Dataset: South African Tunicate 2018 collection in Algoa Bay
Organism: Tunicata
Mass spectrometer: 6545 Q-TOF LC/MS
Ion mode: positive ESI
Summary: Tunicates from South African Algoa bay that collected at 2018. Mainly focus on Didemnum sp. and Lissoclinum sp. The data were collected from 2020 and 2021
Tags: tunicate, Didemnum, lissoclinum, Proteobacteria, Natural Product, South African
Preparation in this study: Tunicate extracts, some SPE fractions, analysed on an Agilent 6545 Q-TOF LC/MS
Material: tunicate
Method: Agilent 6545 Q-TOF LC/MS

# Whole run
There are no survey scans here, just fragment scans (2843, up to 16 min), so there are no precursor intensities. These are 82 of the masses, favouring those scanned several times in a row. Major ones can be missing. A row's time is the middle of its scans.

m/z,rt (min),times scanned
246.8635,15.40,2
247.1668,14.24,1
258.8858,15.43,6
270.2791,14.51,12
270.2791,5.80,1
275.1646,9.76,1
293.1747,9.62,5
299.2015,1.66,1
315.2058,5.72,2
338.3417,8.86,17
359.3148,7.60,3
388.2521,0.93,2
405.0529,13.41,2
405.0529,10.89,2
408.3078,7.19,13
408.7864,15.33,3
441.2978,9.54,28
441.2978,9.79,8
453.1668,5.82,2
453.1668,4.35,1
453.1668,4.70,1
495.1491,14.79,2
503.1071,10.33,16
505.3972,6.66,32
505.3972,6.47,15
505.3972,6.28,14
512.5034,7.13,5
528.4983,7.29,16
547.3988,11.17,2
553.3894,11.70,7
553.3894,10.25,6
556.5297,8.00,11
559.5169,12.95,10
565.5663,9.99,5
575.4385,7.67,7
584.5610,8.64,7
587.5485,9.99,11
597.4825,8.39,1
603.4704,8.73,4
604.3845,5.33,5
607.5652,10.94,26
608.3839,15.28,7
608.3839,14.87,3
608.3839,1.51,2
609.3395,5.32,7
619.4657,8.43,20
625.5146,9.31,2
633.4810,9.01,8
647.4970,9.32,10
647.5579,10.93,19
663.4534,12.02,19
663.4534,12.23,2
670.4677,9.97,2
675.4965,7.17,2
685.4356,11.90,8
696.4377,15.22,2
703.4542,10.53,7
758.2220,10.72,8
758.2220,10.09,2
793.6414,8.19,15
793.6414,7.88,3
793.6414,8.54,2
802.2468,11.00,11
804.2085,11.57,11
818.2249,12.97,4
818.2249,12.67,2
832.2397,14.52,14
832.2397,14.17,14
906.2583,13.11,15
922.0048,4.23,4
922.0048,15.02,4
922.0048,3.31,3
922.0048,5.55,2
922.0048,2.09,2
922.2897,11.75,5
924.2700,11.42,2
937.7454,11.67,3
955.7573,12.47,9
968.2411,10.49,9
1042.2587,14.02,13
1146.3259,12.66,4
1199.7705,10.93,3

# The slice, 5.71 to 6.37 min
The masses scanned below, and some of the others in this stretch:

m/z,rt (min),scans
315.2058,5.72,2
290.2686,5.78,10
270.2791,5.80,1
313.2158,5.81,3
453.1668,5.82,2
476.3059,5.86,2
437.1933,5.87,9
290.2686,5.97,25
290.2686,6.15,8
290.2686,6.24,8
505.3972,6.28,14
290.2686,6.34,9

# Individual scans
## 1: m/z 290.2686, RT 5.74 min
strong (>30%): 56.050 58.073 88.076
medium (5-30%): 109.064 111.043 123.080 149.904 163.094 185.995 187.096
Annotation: Tentative composition C16H36NO3+. Some main peaks are unassigned, so the spectrum may be mixed.

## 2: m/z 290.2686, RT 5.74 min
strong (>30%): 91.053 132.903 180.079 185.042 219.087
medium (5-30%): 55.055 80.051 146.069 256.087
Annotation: Tentative composition C16H36NO3+. This scan alone may not settle the call. Some main peaks are unassigned, so the spectrum may be mixed.

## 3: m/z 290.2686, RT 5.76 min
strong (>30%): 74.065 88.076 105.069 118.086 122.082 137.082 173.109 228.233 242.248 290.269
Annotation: Likely formula C16H35NO3 ([M+H]+, ion C16H36NO3+).

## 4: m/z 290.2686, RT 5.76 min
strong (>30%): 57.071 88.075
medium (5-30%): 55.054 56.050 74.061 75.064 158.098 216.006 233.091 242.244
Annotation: The ion is C16H36NO3+. This scan alone may not settle the call. Estimated probability 0.98.
Fragment ions:
m/z 55.054 C4H7+
m/z 56.050 C3H6N+
m/z 88.075 C4H10NO+

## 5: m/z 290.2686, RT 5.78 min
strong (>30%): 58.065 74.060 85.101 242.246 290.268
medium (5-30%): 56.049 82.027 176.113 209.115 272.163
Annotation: Likely formula C16H35NO3 ([M+H]+, ion C16H36NO3+). Estimated probability 0.71.
Fragment ions:
m/z 56.049 C3H6N+
m/z 58.065 C3H8N+
m/z 74.060 C3H8NO+
m/z 85.101 C6H13+
m/z 290.268 precursor
Structure candidates for C16H32O3 [M+NH4]+, most likely first:
17% 16-hydroxypalmitic acid, O=C(O)CCCCCCCCCCCCCCCO
83% something else

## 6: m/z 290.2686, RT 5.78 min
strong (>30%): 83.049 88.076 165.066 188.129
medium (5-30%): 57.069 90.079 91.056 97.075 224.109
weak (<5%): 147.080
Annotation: Tentative composition C16H36NO3+. Some main peaks are unassigned, so the spectrum may be mixed.

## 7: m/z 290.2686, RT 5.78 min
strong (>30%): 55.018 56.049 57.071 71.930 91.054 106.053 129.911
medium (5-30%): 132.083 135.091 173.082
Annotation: Tentative composition C16H36NO3+. This scan alone may not settle the call.

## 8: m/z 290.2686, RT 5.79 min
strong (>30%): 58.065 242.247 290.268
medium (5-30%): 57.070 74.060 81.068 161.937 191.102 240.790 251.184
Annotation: The ion is C16H36NO3+.

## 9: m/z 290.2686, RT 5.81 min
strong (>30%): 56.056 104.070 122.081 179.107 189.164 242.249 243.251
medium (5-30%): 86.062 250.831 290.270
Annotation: Tentative composition C16H36NO3+. Some main peaks are unassigned, so the spectrum may be mixed.

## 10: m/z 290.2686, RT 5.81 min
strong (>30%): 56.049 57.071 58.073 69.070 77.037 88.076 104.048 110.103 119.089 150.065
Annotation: Likely formula C16H35NO3 ([M+H]+, ion C16H36NO3+).

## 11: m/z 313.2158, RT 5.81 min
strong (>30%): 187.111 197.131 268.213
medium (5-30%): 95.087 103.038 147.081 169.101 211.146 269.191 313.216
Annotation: Likely formula C21H28O2 ([M+H]+, ion C21H29O2+).

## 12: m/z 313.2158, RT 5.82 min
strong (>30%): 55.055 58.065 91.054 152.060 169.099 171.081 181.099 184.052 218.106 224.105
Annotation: Likely formula C21H28O2 ([M+H]+, ion C21H29O2+). Some main peaks are unassigned, so the spectrum may be mixed.

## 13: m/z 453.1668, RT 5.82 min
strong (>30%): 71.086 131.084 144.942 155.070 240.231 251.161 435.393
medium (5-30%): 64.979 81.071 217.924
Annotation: By mass alone: 71.086 C5H11+. Tentative formulas, best first: C19H30N2NaO7S+ 0.10. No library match.

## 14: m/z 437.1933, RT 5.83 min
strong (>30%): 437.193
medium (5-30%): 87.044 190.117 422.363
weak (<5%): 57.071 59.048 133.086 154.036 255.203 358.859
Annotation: Tentative composition C24H30NaO6+. This scan alone may not settle the call.

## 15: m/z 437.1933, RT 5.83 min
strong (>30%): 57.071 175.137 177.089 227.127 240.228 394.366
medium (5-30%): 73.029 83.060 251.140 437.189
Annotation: Tentative composition C24H30NaO6+. This scan alone may not settle the call.

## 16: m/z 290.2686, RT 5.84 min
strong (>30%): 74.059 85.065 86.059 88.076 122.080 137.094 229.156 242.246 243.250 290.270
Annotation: Tentative composition C16H36NO3+.

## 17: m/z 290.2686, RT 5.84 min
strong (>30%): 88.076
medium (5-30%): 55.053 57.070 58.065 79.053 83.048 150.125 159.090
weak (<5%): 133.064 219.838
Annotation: Likely formula C16H35NO3 ([M+H]+, ion C16H36NO3+). Estimated probability 0.77.
Fragment ions:
m/z 57.070 C4H9+
m/z 58.065 C3H8N+
m/z 79.053 C6H7+
m/z 88.076 C4H10NO+
Structure candidates, most likely first:
11% 2-[decyl-[2-(2-hydroxyethoxy)ethyl]amino]ethanol, CCCCCCCCCCN(CCO)CCOCCO as [M+H]+
7% 16-hydroxypalmitic acid, O=C(O)CCCCCCCCCCCCCCCO as [M+NH4]+
5% 2-[2-hydroxyethyl(3-nonoxypropyl)amino]ethanol, CCCCCCCCCOCCCN(CCO)CCO as [M+H]+
77% something else

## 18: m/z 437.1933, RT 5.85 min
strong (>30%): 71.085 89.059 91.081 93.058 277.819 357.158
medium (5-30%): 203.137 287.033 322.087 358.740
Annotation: Tentative composition C24H30NaO6+. This scan alone may not settle the call. Some main peaks are unassigned, so the spectrum may be mixed.

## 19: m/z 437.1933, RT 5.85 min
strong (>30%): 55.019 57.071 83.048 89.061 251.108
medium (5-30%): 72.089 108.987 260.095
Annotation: Tentative composition C24H30NaO6+. This scan alone may not settle the call.

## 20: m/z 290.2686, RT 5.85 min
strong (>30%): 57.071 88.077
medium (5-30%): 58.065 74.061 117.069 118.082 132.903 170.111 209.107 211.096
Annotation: The ion is C16H36NO3+. This scan alone may not settle the call.

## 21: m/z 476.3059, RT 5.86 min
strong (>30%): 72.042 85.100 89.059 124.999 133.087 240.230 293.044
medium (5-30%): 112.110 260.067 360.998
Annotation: Tentative composition C20H46NO11+. Some main peaks are unassigned, so the spectrum may be mixed.

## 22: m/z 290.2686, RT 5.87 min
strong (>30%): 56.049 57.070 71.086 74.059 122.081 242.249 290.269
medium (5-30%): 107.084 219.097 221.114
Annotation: Tentative composition C16H36NO3+.

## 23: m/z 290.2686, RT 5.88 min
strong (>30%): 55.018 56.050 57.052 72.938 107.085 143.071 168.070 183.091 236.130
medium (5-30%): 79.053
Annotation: Tentative composition C16H36NO3+. This scan alone may not settle the call.

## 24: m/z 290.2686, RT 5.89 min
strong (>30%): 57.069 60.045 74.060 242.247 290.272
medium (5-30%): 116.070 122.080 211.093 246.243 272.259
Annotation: Losses from the precursor: H2O to 272.259. Tentative formulas, best first: C16H36NO3+ 0.89. If right, neutral C16H35NO3, [M+H]+. Assuming C16H36NO3+: assigned ions: 272.259 C16H34NO2+, 246.243 C14H32NO2+, 242.247 C15H32NO+, 122.080 C4H12NO3+, 116.070 C5H10NO2+, 74.060 C3H8NO+, 60.045 C2H6NO+, 57.069 C4H9+. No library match.

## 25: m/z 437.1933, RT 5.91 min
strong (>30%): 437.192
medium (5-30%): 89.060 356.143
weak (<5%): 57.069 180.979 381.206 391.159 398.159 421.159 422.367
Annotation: Tentative composition C24H30NaO6+. This scan alone may not settle the call.

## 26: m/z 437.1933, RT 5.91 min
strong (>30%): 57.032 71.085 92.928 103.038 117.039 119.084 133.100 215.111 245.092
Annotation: Tentative composition C24H30NaO6+. This scan alone may not settle the call.

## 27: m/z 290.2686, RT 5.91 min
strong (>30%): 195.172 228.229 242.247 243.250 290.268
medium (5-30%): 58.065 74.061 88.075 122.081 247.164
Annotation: Tentative composition C16H36NO3+.

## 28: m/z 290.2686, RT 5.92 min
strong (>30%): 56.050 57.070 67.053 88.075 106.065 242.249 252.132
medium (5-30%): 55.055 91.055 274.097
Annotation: Likely formula C16H35NO3 ([M+H]+, ion C16H36NO3+). Estimated probability 0.73.
Fragment ions:
m/z 55.055 C4H7+
m/z 56.050 C3H6N+
m/z 57.070 C4H9+
m/z 67.053 C5H7+
m/z 88.075 C4H10NO+
m/z 91.055 C7H7+
m/z 242.249 C15H32NO+
Structure candidates for C16H32O3 [M+NH4]+, most likely first:
16% hydroxyhexadecanoate, CCCCCCCCCCCCCCC(O)C(=O)O
6% hexadecaneperoxoic acid, CCCCCCCCCCCCCCCC(=O)OO
78% something else

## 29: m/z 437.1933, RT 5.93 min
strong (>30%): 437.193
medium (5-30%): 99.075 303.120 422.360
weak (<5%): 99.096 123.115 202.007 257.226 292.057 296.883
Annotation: Tentative composition C24H30NaO6+. This scan alone may not settle the call.

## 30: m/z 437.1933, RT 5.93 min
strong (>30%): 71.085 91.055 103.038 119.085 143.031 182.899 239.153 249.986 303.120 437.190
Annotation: By mass alone: 119.085 C9H11+, 103.038 C4H7O3+, 71.085 C5H11+. Formula: undetermined. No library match.

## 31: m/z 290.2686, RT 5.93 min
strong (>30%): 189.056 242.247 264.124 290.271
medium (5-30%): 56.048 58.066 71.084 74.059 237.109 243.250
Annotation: The ion is C16H36NO3+.

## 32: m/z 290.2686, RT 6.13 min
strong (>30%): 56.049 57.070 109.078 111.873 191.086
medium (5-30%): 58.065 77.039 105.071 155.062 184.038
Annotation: The ion is C16H36NO3+. Estimated probability 0.95.
Fragment ions:
m/z 56.049 C3H6N+
m/z 57.070 C4H9+
m/z 58.065 C3H8N+
m/z 77.039 C6H5+
m/z 105.071 C8H9+
Structure candidates for C16H32O3 [M+NH4]+, most likely first:
29% hydroxyhexadecanoate, CCCCCCCCCCCCCCC(O)C(=O)O
3% 6-hydroxyhexyl decanoate, CCCCCCCCCC(=O)OCCCCCCO (in silico)
68% something else

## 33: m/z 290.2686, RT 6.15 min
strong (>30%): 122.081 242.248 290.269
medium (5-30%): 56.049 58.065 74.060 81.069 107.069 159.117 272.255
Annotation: Likely formula C16H35NO3 ([M+H]+, ion C16H36NO3+). Estimated probability 0.75. Likely class: Organonitrogen compounds.
Fragment ions:
m/z 56.049 C3H6N+
m/z 58.065 C3H8N+
m/z 74.060 C3H8NO+
m/z 81.069 C6H9+
m/z 122.081 C4H12NO3+
m/z 242.248 C15H32NO+
m/z 290.269 precursor
Structure candidates for C16H35NO3 [M+H]+, most likely first:
38% N,N-bis(2-hydroxyethyl)dodecan-1-amine oxide, CCCCCCCCCCCC[N+]([O-])(CCO)CCO
62% something else

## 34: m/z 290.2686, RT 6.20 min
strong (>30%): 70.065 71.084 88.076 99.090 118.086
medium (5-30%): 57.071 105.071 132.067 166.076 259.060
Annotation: Likely formula C16H35NO3 ([M+H]+, ion C16H36NO3+). Estimated probability 0.96.
Fragment ions:
m/z 70.065 C4H8N+
m/z 88.076 C4H10NO+
m/z 105.071 C8H9+
m/z 118.086 C5H12NO2+

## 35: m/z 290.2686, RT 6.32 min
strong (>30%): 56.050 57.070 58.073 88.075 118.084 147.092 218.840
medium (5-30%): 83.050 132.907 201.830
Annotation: Likely formula C16H35NO3 ([M+H]+, ion C16H36NO3+). Estimated probability 0.95.
Fragment ions:
m/z 56.050 C3H6N+
m/z 57.070 C4H9+
m/z 83.050 C5H7O+
m/z 88.075 C4H10NO+
Structure candidates, most likely first:
15% hydroxyhexadecanoate, CCCCCCCCCCCCCCC(O)C(=O)O as [M+NH4]+
6% 3-[2-hydroxydodecyl(methyl)amino]propane-1,2-diol, CCCCCCCCCCC(O)CN(C)CC(O)CO as [M+H]+
79% something else

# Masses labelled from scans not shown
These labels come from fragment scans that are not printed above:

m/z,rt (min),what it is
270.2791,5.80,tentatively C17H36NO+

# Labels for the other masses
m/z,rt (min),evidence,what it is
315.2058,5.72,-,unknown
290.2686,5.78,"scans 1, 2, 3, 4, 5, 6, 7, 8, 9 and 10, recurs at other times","probably C16H35NO3 [M+H]+ (perhaps background, or a peak's tail)"
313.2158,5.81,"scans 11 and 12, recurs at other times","probably C21H28O2 [M+H]+ (perhaps background, or a peak's tail)"
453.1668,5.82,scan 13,unknown
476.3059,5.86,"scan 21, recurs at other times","tentatively C20H46NO11+ (the spectrum may be mixed) (perhaps background, or a peak's tail)"
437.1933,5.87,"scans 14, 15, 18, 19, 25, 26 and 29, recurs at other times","tentatively C24H30NaO6+ (perhaps background, or a peak's tail)"
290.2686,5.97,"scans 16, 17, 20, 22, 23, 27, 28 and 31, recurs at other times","probably C16H35NO3 [M+H]+ (perhaps background, or a peak's tail)"
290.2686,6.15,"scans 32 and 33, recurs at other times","probably C16H35NO3 [M+H]+ (perhaps background, or a peak's tail)"
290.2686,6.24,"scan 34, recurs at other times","probably C16H35NO3 [M+H]+ (perhaps background, or a peak's tail)"
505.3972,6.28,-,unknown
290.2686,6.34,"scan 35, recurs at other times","probably C16H35NO3 [M+H]+ (perhaps background, or a peak's tail)"